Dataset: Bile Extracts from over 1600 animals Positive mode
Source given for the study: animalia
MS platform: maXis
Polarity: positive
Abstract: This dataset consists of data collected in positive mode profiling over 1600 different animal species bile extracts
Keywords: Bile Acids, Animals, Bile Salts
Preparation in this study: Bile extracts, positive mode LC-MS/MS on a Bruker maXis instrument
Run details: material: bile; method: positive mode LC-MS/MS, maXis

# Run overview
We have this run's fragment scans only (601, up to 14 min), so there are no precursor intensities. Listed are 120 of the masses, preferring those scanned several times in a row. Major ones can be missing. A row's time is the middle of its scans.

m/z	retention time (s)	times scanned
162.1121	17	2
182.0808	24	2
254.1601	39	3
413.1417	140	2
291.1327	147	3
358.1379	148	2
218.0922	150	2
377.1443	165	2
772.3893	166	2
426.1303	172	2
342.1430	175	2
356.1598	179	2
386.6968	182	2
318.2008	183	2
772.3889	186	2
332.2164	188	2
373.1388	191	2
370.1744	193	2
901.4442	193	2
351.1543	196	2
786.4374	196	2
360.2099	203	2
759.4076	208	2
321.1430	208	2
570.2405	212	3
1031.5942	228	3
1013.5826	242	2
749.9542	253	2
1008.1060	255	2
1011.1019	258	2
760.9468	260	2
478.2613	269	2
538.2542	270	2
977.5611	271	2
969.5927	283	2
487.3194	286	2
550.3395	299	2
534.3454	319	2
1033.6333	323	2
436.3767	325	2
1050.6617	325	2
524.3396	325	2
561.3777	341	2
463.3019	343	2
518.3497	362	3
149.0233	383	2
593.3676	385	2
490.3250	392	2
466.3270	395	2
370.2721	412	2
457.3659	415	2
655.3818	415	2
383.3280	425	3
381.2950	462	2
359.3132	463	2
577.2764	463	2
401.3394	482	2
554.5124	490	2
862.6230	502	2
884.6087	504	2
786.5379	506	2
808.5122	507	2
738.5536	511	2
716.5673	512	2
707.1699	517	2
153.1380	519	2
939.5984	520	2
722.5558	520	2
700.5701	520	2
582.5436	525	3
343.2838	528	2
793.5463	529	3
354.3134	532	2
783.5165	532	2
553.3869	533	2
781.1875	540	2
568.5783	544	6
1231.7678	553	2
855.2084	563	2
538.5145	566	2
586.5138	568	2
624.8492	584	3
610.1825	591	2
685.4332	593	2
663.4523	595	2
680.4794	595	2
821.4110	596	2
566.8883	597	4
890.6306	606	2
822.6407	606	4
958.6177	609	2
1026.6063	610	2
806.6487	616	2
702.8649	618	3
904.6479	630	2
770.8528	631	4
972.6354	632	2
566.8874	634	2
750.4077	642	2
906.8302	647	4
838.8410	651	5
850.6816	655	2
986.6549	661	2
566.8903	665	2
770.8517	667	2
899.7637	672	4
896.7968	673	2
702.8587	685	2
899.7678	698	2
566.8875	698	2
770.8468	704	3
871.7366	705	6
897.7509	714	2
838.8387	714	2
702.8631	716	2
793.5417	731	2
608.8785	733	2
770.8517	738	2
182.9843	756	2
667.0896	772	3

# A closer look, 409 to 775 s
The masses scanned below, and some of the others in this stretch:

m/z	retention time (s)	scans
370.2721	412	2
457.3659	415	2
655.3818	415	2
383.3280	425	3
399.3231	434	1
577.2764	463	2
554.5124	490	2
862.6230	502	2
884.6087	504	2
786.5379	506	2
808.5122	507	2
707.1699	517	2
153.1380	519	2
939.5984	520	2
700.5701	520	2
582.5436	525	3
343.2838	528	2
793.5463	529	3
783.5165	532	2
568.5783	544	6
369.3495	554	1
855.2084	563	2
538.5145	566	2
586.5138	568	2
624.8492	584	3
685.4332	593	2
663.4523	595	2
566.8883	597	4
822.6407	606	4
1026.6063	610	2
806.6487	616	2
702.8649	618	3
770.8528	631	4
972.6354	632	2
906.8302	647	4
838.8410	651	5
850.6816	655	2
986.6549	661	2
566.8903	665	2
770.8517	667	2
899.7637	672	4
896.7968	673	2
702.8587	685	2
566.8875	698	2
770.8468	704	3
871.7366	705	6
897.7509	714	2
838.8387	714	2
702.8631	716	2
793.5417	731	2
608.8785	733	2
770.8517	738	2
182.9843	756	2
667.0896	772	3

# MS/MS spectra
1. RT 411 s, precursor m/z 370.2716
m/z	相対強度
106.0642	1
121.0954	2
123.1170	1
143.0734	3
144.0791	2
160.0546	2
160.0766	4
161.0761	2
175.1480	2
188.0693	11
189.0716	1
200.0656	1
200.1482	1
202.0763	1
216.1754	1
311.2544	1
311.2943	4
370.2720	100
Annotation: Small ions: 123.1170 C9H15+, 121.0954 C4H13N2O2+. No formula scored well. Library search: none.

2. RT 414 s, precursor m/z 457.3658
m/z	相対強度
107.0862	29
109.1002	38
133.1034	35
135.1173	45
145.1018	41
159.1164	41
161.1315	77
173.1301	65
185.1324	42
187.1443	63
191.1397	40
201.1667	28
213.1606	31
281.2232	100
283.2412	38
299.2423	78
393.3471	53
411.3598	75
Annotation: Composition C30H49O3+; not identified further. Estimated probability 1.00.
Peaks:
  107.0862 C8H11+
  109.1002 C8H13+
  135.1173 C10H15+
  145.1018 C11H13+
  159.1164 C12H15+
  161.1315 C12H17+
  185.1324 C14H17+
  281.2232 C21H29+
  283.2412 C21H31+
  393.3471 C29H45+ loss of CH2O2 + H2O
  411.3598 C29H47O+ loss of CH2O2

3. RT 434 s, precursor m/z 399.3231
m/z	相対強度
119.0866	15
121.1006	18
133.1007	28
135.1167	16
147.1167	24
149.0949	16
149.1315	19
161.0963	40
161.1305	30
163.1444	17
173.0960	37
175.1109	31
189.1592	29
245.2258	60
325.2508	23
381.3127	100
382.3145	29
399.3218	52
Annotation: Composition C27H43O2+; not identified further. Estimated probability 1.00. Likely class: Steroids and steroid derivatives.
Ranked candidates:
  CC(CCCC(C)(C)O)C1CCC2C3CC=C4CC(=O)C=CC4(C)C3CCC12C as [M+H]+ (29%)
  CC(C)C(O)CCC(C)C1CCC2C3C=CC4=CC(=O)CCC4(C)C3CCC12C as [M+H]+ (11%)
  9,10-seco-5,7,10(19),22-cholestatetraene-1,3-diol, C=C1C(=CC=C2CCCC3(C)C2CCC3C(C)C=CCC(C)C)CC(O)CC1O as [M+H]+ (6%)
  C=C(C)CCCC(C)C1CCC2C3C(O)CC4=CC(=O)CCC4(C)C3CCC12C as [M+H]+ (3%)
  7alpha,24-dihydroxycholest-4-en-3-one, CC(C)C(O)CCC(C)C1CCC2C3C(O)CC4=CC(=O)CCC4(C)C3CCC12C as [M+H-H2O]+ (3%)
  none of these (48%)
Peaks:
  119.0866 C9H11+
  121.1006 C9H13+
  133.1007 C10H13+
  135.1167 C10H15+
  147.1167 C11H15+
  149.0949 C10H13O+
  149.1315 C11H17+
  161.0963 C11H13O+
  161.1305 C12H17+
  173.0960 C12H13O+
  175.1109 C12H15O+
  245.2258 C18H29+
  325.2508 C23H33O+ loss of C4H10O
  381.3127 C27H41O+ loss of H2O
  399.3218 C27H43O2+ (precursor)

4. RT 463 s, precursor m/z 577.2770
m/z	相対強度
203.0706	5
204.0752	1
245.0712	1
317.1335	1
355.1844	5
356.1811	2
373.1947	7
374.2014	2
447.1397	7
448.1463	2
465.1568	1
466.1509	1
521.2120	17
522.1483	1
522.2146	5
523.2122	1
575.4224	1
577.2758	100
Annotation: C32H42NaO8+; most likely C32H42O8 as [M+Na]+. No structure assigned. Estimated probability 0.92.
Peaks:
  203.0706 C12H11O3+
  355.1844 C20H28NaO4+
  447.1397 C24H24NaO7+
  521.2120 C28H34NaO8+ loss of C4H8
  577.2758 C32H42NaO8+ (precursor)

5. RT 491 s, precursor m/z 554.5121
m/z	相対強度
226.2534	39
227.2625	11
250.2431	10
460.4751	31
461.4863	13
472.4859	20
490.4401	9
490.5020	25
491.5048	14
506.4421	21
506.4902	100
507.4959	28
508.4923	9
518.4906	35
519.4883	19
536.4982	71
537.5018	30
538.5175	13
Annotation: C34H68NO4+; most likely C34H67NO4 as [M+H]+. No structure assigned. Estimated probability 0.93. Likely class: Sphingolipids.
Peaks:
  226.2534 C15H32N+
  472.4859 C33H62N+
  506.4902 C33H64NO2+ loss of CH4O2
  518.4906 C34H64NO2+ loss of 2 H2O
  536.4982 C34H66NO3+ loss of H2O

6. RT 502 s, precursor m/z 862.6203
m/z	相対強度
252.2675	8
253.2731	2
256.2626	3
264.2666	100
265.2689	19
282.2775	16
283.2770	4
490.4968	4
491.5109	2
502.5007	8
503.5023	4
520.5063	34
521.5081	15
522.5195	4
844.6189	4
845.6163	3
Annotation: C46H87NO13, seen as [M+H]+: Hex2Cer 18:1;O2/16:0. Double-bond positions are not determined. Class: dihexosylceramide.
Peaks:
  252.2675 C17H34N+
  256.2626 C16H34NO+
  264.2666 C18H34N+
  282.2775 C18H36NO+
  490.4968 C33H64NO+
  502.5007 C34H64NO+
  520.5063 C34H66NO2+
  522.5195 C34H68NO2+
  844.6189 C46H86NO12+ loss of H2O

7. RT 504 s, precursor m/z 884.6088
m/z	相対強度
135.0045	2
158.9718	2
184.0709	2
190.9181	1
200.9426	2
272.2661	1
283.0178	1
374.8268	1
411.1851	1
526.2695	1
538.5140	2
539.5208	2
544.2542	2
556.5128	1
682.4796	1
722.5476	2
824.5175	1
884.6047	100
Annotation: Elutes with scan 6, and together they fit one molecule, C46H87NO13, as [M+H]+ there and [M+Na]+ here. From this scan alone: phosphatidylcholine; PC 44:9; C52H86NO8P; [M+H]+.
Peaks:
  184.0709 C5H15NO4P+
  526.2695 C30H41NO5P+
  539.5208 C38H67O+
  682.4796 C38H69NO7P+
  884.6047 C52H87NO8P+ (precursor)

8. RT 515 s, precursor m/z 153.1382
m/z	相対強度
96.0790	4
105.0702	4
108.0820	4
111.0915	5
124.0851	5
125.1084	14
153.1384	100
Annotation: Composition C9H17N2+; not identified further. Estimated probability 1.00. Likely class: Azepanes.
Peaks:
  96.0790 C6H10N+ loss of C3H7N
  111.0915 C6H11N2+ loss of C3H6
  125.1084 C7H13N2+ loss of C2H4
  153.1384 C9H17N2+ (precursor)

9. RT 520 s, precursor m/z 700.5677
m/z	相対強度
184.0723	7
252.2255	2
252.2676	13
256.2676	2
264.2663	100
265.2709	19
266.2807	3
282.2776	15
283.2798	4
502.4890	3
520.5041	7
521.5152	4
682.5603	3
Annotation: Lipid: HexCer 18:1;O2/16:0 (C40H77NO8, [M+H]+).
Peaks:
  252.2676 C17H34N+
  264.2663 C18H34N+
  282.2776 C18H36NO+
  520.5041 C34H66NO2+

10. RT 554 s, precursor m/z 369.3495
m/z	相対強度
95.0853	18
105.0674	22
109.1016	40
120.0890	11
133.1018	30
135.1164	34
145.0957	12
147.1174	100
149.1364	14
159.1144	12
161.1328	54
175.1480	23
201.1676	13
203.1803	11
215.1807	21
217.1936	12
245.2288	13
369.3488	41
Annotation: Composition C27H45+; not identified further. Estimated probability 1.00. Likely class: Steroids and steroid derivatives.
Peaks:
  95.0853 C7H11+
  109.1016 C8H13+
  133.1018 C10H13+
  135.1164 C10H15+
  147.1174 C11H15+
  161.1328 C12H17+
  175.1480 C13H19+
  203.1803 C15H23+
  215.1807 C16H23+
  217.1936 C16H25+
  369.3488 C27H45+ (precursor)

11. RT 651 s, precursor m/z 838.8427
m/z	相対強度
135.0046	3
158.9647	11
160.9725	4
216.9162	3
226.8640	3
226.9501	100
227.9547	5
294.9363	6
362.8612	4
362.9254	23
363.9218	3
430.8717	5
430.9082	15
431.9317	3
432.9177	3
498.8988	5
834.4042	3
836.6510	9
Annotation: Likely salt cluster ion. Estimated probability 0.89.

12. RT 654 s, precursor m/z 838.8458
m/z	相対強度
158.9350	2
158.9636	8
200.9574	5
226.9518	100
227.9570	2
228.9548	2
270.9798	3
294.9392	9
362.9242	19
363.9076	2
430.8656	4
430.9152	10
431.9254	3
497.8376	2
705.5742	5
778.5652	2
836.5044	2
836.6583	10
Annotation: Probably not a sample metabolite as such: salt cluster ion, C12H8O20F6Na11+. Estimated probability 0.89.

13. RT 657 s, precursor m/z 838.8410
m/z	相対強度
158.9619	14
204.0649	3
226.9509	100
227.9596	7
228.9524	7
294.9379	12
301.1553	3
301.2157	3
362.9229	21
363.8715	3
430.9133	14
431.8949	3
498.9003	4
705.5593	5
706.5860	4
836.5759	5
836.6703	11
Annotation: Likely salt cluster ion. Estimated probability 0.89.

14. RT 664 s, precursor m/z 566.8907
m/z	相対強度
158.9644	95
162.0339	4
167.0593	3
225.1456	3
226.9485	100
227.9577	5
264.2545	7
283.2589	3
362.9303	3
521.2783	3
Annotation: Likely salt cluster ion. Estimated probability 0.80.

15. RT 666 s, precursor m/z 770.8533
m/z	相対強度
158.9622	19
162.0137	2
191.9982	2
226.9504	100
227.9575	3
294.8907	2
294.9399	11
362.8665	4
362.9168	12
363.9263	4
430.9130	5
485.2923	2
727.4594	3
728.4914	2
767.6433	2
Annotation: Likely salt cluster ion. This scan alone may not settle the call. Estimated probability 0.88.

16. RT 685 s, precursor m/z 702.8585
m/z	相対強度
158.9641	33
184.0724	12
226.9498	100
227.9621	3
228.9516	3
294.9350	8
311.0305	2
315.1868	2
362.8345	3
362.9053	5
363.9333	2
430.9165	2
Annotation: Likely salt cluster ion. This scan alone may not settle the call. Estimated probability 0.80.

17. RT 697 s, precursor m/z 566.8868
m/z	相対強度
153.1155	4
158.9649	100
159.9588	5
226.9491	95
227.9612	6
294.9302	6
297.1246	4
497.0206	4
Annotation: Likely salt cluster ion. Estimated probability 0.80.

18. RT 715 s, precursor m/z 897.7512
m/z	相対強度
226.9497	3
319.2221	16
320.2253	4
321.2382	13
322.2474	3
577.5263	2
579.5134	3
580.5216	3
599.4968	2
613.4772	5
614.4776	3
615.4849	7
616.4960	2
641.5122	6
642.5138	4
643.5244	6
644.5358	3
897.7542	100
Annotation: Ion formula probably C55H102NaO7+.
Peaks:
  319.2221 C18H32NaO3+
  321.2382 C18H34NaO3+
  577.5263 C39H70NaO+
  579.5134 C38H68NaO2+
  613.4772 C37H66NaO5+
  641.5122 C39H70NaO5+
  897.7542 C55H102NaO7+ (precursor)

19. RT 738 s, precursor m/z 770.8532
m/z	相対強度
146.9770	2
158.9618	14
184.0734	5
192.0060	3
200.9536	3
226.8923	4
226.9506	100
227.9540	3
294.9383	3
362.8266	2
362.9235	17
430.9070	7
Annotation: Likely salt cluster ion. This scan alone may not settle the call. Estimated probability 0.88.

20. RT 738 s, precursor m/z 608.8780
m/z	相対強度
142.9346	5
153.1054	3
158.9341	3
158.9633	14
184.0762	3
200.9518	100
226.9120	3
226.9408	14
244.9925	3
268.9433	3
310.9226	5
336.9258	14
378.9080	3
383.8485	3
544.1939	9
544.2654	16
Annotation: Likely inorganic or metal-containing ion. Estimated probability 0.80.

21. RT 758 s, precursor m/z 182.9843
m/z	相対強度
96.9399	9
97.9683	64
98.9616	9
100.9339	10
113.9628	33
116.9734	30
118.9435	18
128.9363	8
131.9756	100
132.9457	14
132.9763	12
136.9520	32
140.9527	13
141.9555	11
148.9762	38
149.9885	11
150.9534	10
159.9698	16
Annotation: Likely inorganic or metal-containing ion. Estimated probability 0.80.

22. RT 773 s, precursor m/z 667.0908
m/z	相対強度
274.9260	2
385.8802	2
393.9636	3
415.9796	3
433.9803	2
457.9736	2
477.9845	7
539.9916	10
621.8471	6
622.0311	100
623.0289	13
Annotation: Precursor loses C2H7N to 622.0311. No formula scored well. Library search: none.

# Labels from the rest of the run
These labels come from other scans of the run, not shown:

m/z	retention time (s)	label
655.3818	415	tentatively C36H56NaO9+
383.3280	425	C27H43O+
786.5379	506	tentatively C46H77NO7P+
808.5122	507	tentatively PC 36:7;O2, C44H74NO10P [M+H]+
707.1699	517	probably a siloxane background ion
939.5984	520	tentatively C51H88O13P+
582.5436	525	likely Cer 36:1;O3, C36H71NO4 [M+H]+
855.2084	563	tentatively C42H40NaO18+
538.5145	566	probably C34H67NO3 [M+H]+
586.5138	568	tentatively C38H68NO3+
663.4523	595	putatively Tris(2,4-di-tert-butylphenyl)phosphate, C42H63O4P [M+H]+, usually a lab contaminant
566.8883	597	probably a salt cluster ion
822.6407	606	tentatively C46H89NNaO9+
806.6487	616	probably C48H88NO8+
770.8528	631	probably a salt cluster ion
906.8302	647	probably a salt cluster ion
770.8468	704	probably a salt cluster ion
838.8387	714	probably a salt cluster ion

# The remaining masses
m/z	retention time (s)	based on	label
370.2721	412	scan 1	not assigned
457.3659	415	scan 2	C30H49O3+
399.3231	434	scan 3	C27H43O2+
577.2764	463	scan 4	probably C32H42O8 [M+Na]+
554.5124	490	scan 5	probably C34H67NO4 [M+H]+
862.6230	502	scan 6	putatively Hex2Cer 18:1;O2/16:0, C46H87NO13 [M+H]+
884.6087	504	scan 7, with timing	PC 44:9, C52H86NO8P [M+H]+, though it may just be [M+Na]+ of the molecule that gives 862.6230 (putatively Hex2Cer 18:1;O2/16:0)
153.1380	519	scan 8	C9H17N2+
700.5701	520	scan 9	HexCer 18:1;O2/16:0, C40H77NO8 [M+H]+
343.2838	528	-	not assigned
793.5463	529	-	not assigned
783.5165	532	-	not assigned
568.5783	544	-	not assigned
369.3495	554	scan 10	C27H45+
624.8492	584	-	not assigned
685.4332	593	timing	probably [M+Na]+ of the molecule that gives 663.4523 (putatively Tris(2,4-di-tert-butylphenyl)phosphate), usually a lab contaminant
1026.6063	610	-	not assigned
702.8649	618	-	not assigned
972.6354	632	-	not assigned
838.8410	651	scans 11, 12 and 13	probably a salt cluster ion
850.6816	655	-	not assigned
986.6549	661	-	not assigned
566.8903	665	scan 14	probably a salt cluster ion
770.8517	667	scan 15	probably a salt cluster ion
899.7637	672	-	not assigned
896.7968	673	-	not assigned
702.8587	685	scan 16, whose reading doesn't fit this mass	not assigned
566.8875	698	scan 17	probably a salt cluster ion
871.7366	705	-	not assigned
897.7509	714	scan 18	tentatively C55H102NaO7+
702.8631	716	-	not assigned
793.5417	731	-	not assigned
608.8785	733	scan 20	probably an inorganic or metal-containing ion
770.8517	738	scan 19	probably a salt cluster ion
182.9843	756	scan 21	probably an inorganic or metal-containing ion
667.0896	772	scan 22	not assigned

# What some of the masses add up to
- At 595 s, 2 masses probably come from one molecule, putatively Tris(2,4-di-tert-butylphenyl)phosphate (C42H63O4P), usually a lab contaminant: 663.4523 [M+H]+ and 685.4332 [M+Na]+.